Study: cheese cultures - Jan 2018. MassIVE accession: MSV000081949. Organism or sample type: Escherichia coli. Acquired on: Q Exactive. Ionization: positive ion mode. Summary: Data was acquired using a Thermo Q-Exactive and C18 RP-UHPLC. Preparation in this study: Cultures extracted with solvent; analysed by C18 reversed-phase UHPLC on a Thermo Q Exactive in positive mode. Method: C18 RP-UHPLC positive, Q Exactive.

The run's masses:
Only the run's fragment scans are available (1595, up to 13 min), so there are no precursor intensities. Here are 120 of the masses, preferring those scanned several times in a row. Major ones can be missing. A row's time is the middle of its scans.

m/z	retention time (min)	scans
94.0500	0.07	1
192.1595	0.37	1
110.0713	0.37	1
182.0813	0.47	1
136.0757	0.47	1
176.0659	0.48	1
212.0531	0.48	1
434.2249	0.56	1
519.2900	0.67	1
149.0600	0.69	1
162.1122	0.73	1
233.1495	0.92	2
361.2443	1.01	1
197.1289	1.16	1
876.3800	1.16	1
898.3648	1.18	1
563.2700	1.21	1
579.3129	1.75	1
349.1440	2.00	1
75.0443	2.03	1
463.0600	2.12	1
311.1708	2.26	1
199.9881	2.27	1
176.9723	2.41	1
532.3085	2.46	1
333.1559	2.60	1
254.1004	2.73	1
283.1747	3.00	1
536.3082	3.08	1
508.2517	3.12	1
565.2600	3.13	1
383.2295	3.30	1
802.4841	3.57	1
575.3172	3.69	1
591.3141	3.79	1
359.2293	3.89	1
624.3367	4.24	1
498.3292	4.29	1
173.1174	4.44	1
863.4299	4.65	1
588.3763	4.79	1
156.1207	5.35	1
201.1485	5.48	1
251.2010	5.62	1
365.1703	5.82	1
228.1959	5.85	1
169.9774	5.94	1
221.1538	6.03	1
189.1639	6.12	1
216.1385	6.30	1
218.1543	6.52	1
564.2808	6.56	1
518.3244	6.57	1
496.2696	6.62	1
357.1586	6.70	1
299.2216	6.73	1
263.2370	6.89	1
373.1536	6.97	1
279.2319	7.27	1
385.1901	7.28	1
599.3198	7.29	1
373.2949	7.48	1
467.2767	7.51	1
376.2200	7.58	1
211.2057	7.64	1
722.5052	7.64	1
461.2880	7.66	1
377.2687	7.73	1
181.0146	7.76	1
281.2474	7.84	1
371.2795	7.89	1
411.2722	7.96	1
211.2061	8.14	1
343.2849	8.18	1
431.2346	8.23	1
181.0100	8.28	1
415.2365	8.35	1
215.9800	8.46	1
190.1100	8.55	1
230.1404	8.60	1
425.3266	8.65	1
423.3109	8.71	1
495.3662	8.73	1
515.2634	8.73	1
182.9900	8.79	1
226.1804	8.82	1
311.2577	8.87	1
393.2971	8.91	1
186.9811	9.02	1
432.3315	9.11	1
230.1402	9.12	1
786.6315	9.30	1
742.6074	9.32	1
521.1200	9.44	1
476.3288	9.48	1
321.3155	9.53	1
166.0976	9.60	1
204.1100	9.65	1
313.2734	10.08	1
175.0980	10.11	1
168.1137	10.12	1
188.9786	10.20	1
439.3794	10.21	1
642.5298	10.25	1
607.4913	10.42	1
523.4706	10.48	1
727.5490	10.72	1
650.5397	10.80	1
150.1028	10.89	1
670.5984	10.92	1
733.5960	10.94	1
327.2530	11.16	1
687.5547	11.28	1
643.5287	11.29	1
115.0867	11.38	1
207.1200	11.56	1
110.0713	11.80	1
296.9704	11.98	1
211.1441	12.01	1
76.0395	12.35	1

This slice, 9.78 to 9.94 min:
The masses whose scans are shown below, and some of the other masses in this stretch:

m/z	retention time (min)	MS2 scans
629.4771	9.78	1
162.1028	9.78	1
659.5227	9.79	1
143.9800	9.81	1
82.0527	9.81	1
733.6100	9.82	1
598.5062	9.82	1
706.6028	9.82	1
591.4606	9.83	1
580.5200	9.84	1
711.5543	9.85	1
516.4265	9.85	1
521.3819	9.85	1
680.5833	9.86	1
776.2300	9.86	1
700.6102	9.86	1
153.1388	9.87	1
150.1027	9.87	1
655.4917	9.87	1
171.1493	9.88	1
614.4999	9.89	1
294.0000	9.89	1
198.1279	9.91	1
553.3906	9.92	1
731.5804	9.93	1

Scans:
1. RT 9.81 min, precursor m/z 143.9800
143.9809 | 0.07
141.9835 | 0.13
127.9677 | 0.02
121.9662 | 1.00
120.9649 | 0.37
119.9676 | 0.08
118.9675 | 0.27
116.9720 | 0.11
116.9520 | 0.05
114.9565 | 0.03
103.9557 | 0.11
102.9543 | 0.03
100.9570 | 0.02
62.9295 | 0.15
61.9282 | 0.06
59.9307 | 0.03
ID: Likely inorganic or metal-containing ion.

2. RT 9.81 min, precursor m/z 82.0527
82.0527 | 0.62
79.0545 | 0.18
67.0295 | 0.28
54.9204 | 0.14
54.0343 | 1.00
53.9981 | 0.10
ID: Low-mass fragments fit 67.0295 C3H3N2+, 54.0343 C3H4N+. No confident formula. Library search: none.

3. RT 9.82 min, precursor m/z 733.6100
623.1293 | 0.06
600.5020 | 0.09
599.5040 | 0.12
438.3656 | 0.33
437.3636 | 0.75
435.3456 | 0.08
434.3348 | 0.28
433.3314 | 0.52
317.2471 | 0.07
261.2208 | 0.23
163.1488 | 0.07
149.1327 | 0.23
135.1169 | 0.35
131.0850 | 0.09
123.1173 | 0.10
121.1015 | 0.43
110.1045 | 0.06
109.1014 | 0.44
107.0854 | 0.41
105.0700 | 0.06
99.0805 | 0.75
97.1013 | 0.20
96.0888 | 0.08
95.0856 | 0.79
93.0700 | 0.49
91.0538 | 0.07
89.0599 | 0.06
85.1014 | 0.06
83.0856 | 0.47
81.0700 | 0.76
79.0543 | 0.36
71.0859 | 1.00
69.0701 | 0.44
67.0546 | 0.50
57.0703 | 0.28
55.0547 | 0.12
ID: Low-mass fragments fit 163.1488 C12H19+, 149.1327 C11H17+, 135.1169 C10H15+, 131.0850 C10H11+, 123.1173 C9H15+, 121.1015 C9H13+, 109.1014 C8H13+, 107.0854 C8H11+, 105.0700 C8H9+, 99.0805 C6H11O+, 97.1013 C7H13+, 95.0856 C7H11+, 93.0700 C7H9+, 91.0538 C7H7+, 89.0599 C4H9O2+, 85.1014 C6H13+, 83.0856 C6H11+, 81.0700 C6H9+, 79.0543 C6H7+, 71.0859 C5H11+, 69.0701 C5H9+, 67.0546 C5H7+, 57.0703 C4H9+, 55.0547 C4H7+. Candidate ion formulas, none certain: C44H81N2O6+ 0.35. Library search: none.

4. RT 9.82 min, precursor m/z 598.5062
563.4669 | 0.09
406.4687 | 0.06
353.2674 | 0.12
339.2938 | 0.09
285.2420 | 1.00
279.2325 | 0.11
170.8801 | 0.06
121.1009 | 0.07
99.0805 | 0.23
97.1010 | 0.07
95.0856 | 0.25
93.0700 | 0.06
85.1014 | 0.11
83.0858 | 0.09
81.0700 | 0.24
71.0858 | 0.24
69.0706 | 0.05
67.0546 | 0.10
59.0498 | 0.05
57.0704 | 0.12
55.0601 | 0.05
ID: Best ion formula, uncertain: C35H68NO6+.
Peak assignments: m/z 57.0704 C4H9+; m/z 59.0498 C3H7O+; m/z 67.0546 C5H7+; m/z 69.0706 C5H9+; m/z 71.0858 C5H11+; m/z 81.0700 C6H9+; m/z 83.0858 C6H11+; m/z 85.1014 C6H13+; m/z 93.0700 C7H9+; m/z 95.0856 C7H11+; m/z 97.1010 C7H13+; m/z 99.0805 C6H11O+; m/z 121.1009 C9H13+; m/z 279.2325 C18H31O2+; m/z 285.2420 C17H33O3+; m/z 353.2674 C21H37O4+; m/z 563.4669 C35H63O5+ loss of H2O + NH3

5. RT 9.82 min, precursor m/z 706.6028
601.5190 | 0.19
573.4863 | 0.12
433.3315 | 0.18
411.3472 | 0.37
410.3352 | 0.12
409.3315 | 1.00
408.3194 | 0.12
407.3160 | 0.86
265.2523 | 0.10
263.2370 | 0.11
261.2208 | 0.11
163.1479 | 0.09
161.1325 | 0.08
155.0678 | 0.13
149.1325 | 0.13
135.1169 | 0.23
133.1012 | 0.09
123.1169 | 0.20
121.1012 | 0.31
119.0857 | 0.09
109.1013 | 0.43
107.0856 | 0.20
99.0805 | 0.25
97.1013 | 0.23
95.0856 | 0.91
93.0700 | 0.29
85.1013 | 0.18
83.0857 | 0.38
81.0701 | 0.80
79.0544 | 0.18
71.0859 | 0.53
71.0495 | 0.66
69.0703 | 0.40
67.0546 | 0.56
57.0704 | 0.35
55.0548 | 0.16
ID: Low-mass fragments fit 163.1479 C12H19+, 161.1325 C12H17+, 149.1325 C11H17+, 135.1169 C10H15+, 133.1012 C10H13+, 123.1169 C9H15+, 121.1012 C9H13+, 119.0857 C9H11+, 109.1013 C8H13+, 107.0856 C8H11+, 99.0805 C6H11O+, 97.1013 C7H13+, 95.0856 C7H11+, 93.0700 C7H9+, 85.1013 C6H13+, 83.0857 C6H11+, 81.0701 C6H9+, 79.0544 C6H7+, 71.0859 C5H11+, 71.0495 C4H7O+, 69.0703 C5H9+, 67.0546 C5H7+, 57.0704 C4H9+, 55.0548 C4H7+. No confident formula. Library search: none.

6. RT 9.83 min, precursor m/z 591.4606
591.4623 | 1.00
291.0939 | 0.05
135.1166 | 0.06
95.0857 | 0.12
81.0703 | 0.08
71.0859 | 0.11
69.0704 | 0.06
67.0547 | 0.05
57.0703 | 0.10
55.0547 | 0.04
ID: Best ion formula, uncertain: C34H64NaO6+.
Peak assignments: m/z 55.0547 C4H7+; m/z 57.0703 C4H9+; m/z 67.0547 C5H7+; m/z 69.0704 C5H9+; m/z 71.0859 C5H11+; m/z 81.0703 C6H9+; m/z 95.0857 C7H11+; m/z 135.1166 C10H15+; m/z 591.4623 C34H64NaO6+ (precursor)

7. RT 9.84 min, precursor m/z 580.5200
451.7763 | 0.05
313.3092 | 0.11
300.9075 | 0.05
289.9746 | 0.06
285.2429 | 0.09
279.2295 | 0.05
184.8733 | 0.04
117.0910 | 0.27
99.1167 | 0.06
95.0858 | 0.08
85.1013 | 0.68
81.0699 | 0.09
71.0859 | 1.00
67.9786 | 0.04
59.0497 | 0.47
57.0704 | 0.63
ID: Low-mass fragments fit 117.0910 C6H13O2+, 99.1167 C7H15+, 95.0858 C7H11+, 85.1013 C6H13+, 81.0699 C6H9+, 71.0859 C5H11+, 59.0497 C3H7O+, 57.0704 C4H9+. No confident formula. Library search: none.

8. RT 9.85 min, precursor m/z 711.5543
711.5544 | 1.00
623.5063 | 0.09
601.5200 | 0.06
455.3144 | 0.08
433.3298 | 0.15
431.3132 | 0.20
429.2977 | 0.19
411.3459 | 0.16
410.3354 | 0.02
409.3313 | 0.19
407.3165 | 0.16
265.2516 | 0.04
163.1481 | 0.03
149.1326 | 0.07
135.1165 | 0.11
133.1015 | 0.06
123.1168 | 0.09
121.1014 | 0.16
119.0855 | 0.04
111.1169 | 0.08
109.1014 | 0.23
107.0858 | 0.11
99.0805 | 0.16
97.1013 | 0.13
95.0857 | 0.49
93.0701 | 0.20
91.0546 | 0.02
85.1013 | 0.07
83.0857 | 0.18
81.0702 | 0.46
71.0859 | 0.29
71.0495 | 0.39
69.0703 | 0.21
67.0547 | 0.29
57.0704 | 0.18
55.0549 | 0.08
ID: C43H76NaO6+; most likely C43H76O6 as [M+Na]+. No structure assigned. This scan alone may not settle the call.
Peak assignments: m/z 55.0549 C4H7+; m/z 57.0704 C4H9+; m/z 67.0547 C5H7+; m/z 69.0703 C5H9+; m/z 71.0495 C4H7O+; m/z 71.0859 C5H11+; m/z 81.0702 C6H9+; m/z 83.0857 C6H11+; m/z 85.1013 C6H13+; m/z 91.0546 C7H7+; m/z 93.0701 C7H9+; m/z 95.0857 C7H11+; m/z 97.1013 C7H13+; m/z 99.0805 C6H11O+; m/z 107.0858 C8H11+; m/z 109.1014 C8H13+; m/z 111.1169 C8H15+; m/z 119.0855 C9H11+; m/z 121.1014 C9H13+; m/z 123.1168 C9H15+; m/z 133.1015 C10H13+; m/z 135.1165 C10H15+; m/z 149.1326 C11H17+; m/z 163.1481 C12H19+; m/z 265.2516 C16H34NaO+; m/z 407.3165 C25H43O4+; m/z 409.3313 C25H45O4+; m/z 429.2977 C25H42NaO4+; m/z 431.3132 C25H44NaO4+; m/z 455.3144 C27H44NaO4+; m/z 601.5200 C39H69O4+; m/z 623.5063 C41H67O4+; m/z 711.5544 C43H76NaO6+ (precursor)

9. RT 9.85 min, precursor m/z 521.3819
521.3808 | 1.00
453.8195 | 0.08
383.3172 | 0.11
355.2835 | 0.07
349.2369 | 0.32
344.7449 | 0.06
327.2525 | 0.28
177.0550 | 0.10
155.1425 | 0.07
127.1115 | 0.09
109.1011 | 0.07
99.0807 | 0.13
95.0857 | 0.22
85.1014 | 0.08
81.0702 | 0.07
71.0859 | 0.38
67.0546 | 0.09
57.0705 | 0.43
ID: Best ion formula, uncertain: C29H54NaO6+.
Peak assignments: m/z 57.0705 C4H9+; m/z 67.0546 C5H7+; m/z 71.0859 C5H11+; m/z 81.0702 C6H9+; m/z 85.1014 C6H13+; m/z 95.0857 C7H11+; m/z 99.0807 C6H11O+; m/z 109.1011 C8H13+; m/z 127.1115 C8H15O+; m/z 155.1425 C10H19O+; m/z 177.0550 C10H9O3+; m/z 327.2525 C19H35O4+; m/z 383.3172 C23H43O4+; m/z 521.3808 C29H54NaO6+ (precursor)

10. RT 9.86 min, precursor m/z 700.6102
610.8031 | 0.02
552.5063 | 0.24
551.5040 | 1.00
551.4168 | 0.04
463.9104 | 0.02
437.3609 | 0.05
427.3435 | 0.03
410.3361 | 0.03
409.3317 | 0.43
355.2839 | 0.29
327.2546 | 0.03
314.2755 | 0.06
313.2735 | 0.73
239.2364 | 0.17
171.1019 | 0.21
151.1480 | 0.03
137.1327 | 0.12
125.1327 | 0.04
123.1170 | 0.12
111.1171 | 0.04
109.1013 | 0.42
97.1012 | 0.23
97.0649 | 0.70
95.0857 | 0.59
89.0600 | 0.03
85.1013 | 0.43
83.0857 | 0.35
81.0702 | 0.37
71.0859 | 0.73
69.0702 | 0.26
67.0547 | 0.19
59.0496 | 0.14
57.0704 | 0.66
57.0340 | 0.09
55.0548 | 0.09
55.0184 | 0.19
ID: Best ion formula, uncertain: C41H82NO7+.
Peak assignments: m/z 55.0184 C3H3O+; m/z 55.0548 C4H7+; m/z 57.0340 C3H5O+; m/z 57.0704 C4H9+; m/z 59.0496 C3H7O+; m/z 67.0547 C5H7+; m/z 69.0702 C5H9+; m/z 71.0859 C5H11+; m/z 81.0702 C6H9+; m/z 83.0857 C6H11+; m/z 85.1013 C6H13+; m/z 95.0857 C7H11+; m/z 97.0649 C6H9O+; m/z 97.1012 C7H13+; m/z 109.1013 C8H13+; m/z 111.1171 C8H15+; m/z 123.1170 C9H15+; m/z 137.1327 C10H17+; m/z 171.1019 C9H15O3+; m/z 239.2364 C16H31O+; m/z 313.2735 C19H37O3+; m/z 355.2839 C21H39O4+; m/z 551.5040 C35H67O4+

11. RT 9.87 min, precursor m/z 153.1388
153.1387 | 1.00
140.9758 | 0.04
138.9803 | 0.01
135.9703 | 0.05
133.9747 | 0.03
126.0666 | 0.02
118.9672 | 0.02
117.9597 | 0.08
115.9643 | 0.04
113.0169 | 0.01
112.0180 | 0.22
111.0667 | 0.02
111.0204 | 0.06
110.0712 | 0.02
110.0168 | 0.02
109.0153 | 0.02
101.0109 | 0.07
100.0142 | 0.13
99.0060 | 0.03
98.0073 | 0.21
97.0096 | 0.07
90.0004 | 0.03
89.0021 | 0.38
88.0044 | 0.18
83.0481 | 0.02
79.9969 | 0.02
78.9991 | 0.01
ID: The ion is C9H17N2+. Another ion of the same compound would help confirm this. Some main peaks are unassigned, so the spectrum may be mixed.

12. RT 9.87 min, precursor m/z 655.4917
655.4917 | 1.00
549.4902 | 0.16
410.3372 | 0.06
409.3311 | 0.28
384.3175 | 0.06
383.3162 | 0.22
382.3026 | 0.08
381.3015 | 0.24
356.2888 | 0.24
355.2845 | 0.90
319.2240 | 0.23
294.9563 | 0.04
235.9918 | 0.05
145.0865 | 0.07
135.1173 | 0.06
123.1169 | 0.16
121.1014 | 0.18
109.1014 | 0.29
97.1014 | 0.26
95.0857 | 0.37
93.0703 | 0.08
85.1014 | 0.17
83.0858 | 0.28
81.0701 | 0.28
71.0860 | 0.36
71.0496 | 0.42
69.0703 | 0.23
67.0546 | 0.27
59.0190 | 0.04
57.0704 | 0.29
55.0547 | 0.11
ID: Low-mass fragments fit 145.0865 C7H13O3+, 135.1173 C10H15+, 123.1169 C9H15+, 121.1014 C9H13+, 109.1014 C8H13+, 97.1014 C7H13+, 95.0857 C7H11+, 93.0703 C7H9+, 85.1014 C6H13+, 83.0858 C6H11+, 81.0701 C6H9+, 71.0860 C5H11+, 71.0496 C4H7O+, 69.0703 C5H9+, 67.0546 C5H7+, 57.0704 C4H9+, 55.0547 C4H7+. Candidate ion formulas, none certain: C41H67O6+ 0.23. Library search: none.

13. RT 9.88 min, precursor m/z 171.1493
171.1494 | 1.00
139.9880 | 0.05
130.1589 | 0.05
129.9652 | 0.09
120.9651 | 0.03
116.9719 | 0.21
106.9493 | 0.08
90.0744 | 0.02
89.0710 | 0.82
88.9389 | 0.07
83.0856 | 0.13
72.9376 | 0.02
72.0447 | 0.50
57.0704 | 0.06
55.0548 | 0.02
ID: [M+H]+ of C9H18N2O; best candidate, uncertain: 3-Cyclohexyl-1,1-dimethylurea, CN(C)C(=O)NC1CCCCC1.
Candidates for C9H18N2O [M+H]+, with the chance of each: 3-Cyclohexyl-1,1-dimethylurea, CN(C)C(=O)NC1CCCCC1 0.53; other 0.47
Peak assignments: m/z 57.0704 C4H9+; m/z 72.0447 C3H6NO+ loss of C6H13N; m/z 83.0856 C6H11+ loss of C3H8N2O; m/z 89.0710 C3H9N2O+ loss of C6H10; m/z 171.1494 C9H19N2O+ (precursor)

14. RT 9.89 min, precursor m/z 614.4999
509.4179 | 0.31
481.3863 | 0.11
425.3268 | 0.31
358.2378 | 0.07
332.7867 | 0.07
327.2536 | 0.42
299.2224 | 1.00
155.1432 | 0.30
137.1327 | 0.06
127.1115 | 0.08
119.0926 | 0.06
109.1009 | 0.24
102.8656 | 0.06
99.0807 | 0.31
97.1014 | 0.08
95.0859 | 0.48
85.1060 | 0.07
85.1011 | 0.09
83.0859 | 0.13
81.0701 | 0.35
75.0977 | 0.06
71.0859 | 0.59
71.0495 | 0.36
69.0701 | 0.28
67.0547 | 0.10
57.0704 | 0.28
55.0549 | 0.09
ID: Best ion formula, uncertain: C35H68NO7+.
Peak assignments: m/z 55.0549 C4H7+; m/z 57.0704 C4H9+; m/z 67.0547 C5H7+; m/z 69.0701 C5H9+; m/z 71.0495 C4H7O+; m/z 71.0859 C5H11+; m/z 81.0701 C6H9+; m/z 83.0859 C6H11+; m/z 85.1011 C6H13+; m/z 95.0859 C7H11+; m/z 97.1014 C7H13+; m/z 99.0807 C6H11O+; m/z 109.1009 C8H13+; m/z 127.1115 C8H15O+; m/z 137.1327 C10H17+; m/z 155.1432 C10H19O+; m/z 299.2224 C17H31O4+; m/z 327.2536 C19H35O4+; m/z 425.3268 C25H45O5+

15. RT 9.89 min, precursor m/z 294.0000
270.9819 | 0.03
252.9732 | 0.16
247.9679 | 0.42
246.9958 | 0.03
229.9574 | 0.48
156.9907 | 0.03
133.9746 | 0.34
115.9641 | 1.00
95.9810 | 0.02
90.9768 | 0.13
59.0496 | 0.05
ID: Likely inorganic or metal-containing ion.

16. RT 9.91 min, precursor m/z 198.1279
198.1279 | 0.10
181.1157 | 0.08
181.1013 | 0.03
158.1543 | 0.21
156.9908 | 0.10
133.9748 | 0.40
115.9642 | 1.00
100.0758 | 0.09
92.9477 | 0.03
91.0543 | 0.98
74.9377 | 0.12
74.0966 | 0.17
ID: The ion is C14H16N+. Some main peaks are unassigned, so the spectrum may be mixed.

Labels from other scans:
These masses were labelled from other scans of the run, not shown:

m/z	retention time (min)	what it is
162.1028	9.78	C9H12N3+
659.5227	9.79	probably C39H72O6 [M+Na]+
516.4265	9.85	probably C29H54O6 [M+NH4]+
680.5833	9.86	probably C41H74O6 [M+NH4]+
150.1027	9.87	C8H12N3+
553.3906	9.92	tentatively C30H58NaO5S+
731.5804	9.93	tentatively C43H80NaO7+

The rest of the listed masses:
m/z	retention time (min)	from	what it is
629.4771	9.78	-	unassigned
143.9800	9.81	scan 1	probably an inorganic or metal-containing ion
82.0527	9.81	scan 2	unassigned
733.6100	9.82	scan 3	unassigned
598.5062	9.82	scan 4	tentatively C35H68NO6+
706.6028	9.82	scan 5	unassigned
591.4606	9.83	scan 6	tentatively C34H64NaO6+
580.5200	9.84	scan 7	unassigned
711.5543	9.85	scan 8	probably C43H76O6 [M+Na]+
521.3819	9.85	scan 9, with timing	probably [M+Na]+ of the molecule that gives 516.4265 (C29H54O6)
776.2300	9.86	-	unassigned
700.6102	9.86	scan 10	tentatively C41H82NO7+
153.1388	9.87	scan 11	probably C9H17N2+ (the spectrum may be mixed)
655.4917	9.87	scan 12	unassigned
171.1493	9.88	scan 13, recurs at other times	tentatively 3-Cyclohexyl-1,1-dimethylurea, C9H18N2O [M+H]+ (perhaps background, or a peak's tail)
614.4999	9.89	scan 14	tentatively C35H68NO7+
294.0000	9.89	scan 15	probably an inorganic or metal-containing ion
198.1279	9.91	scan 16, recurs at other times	probably C14H16N+ (the spectrum may be mixed) (perhaps background, or a peak's tail)

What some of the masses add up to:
- At 9.85 min, 2 masses probably come from one molecule, C29H54O6: 516.4265 [M+NH4]+ and 521.3819 [M+Na]+.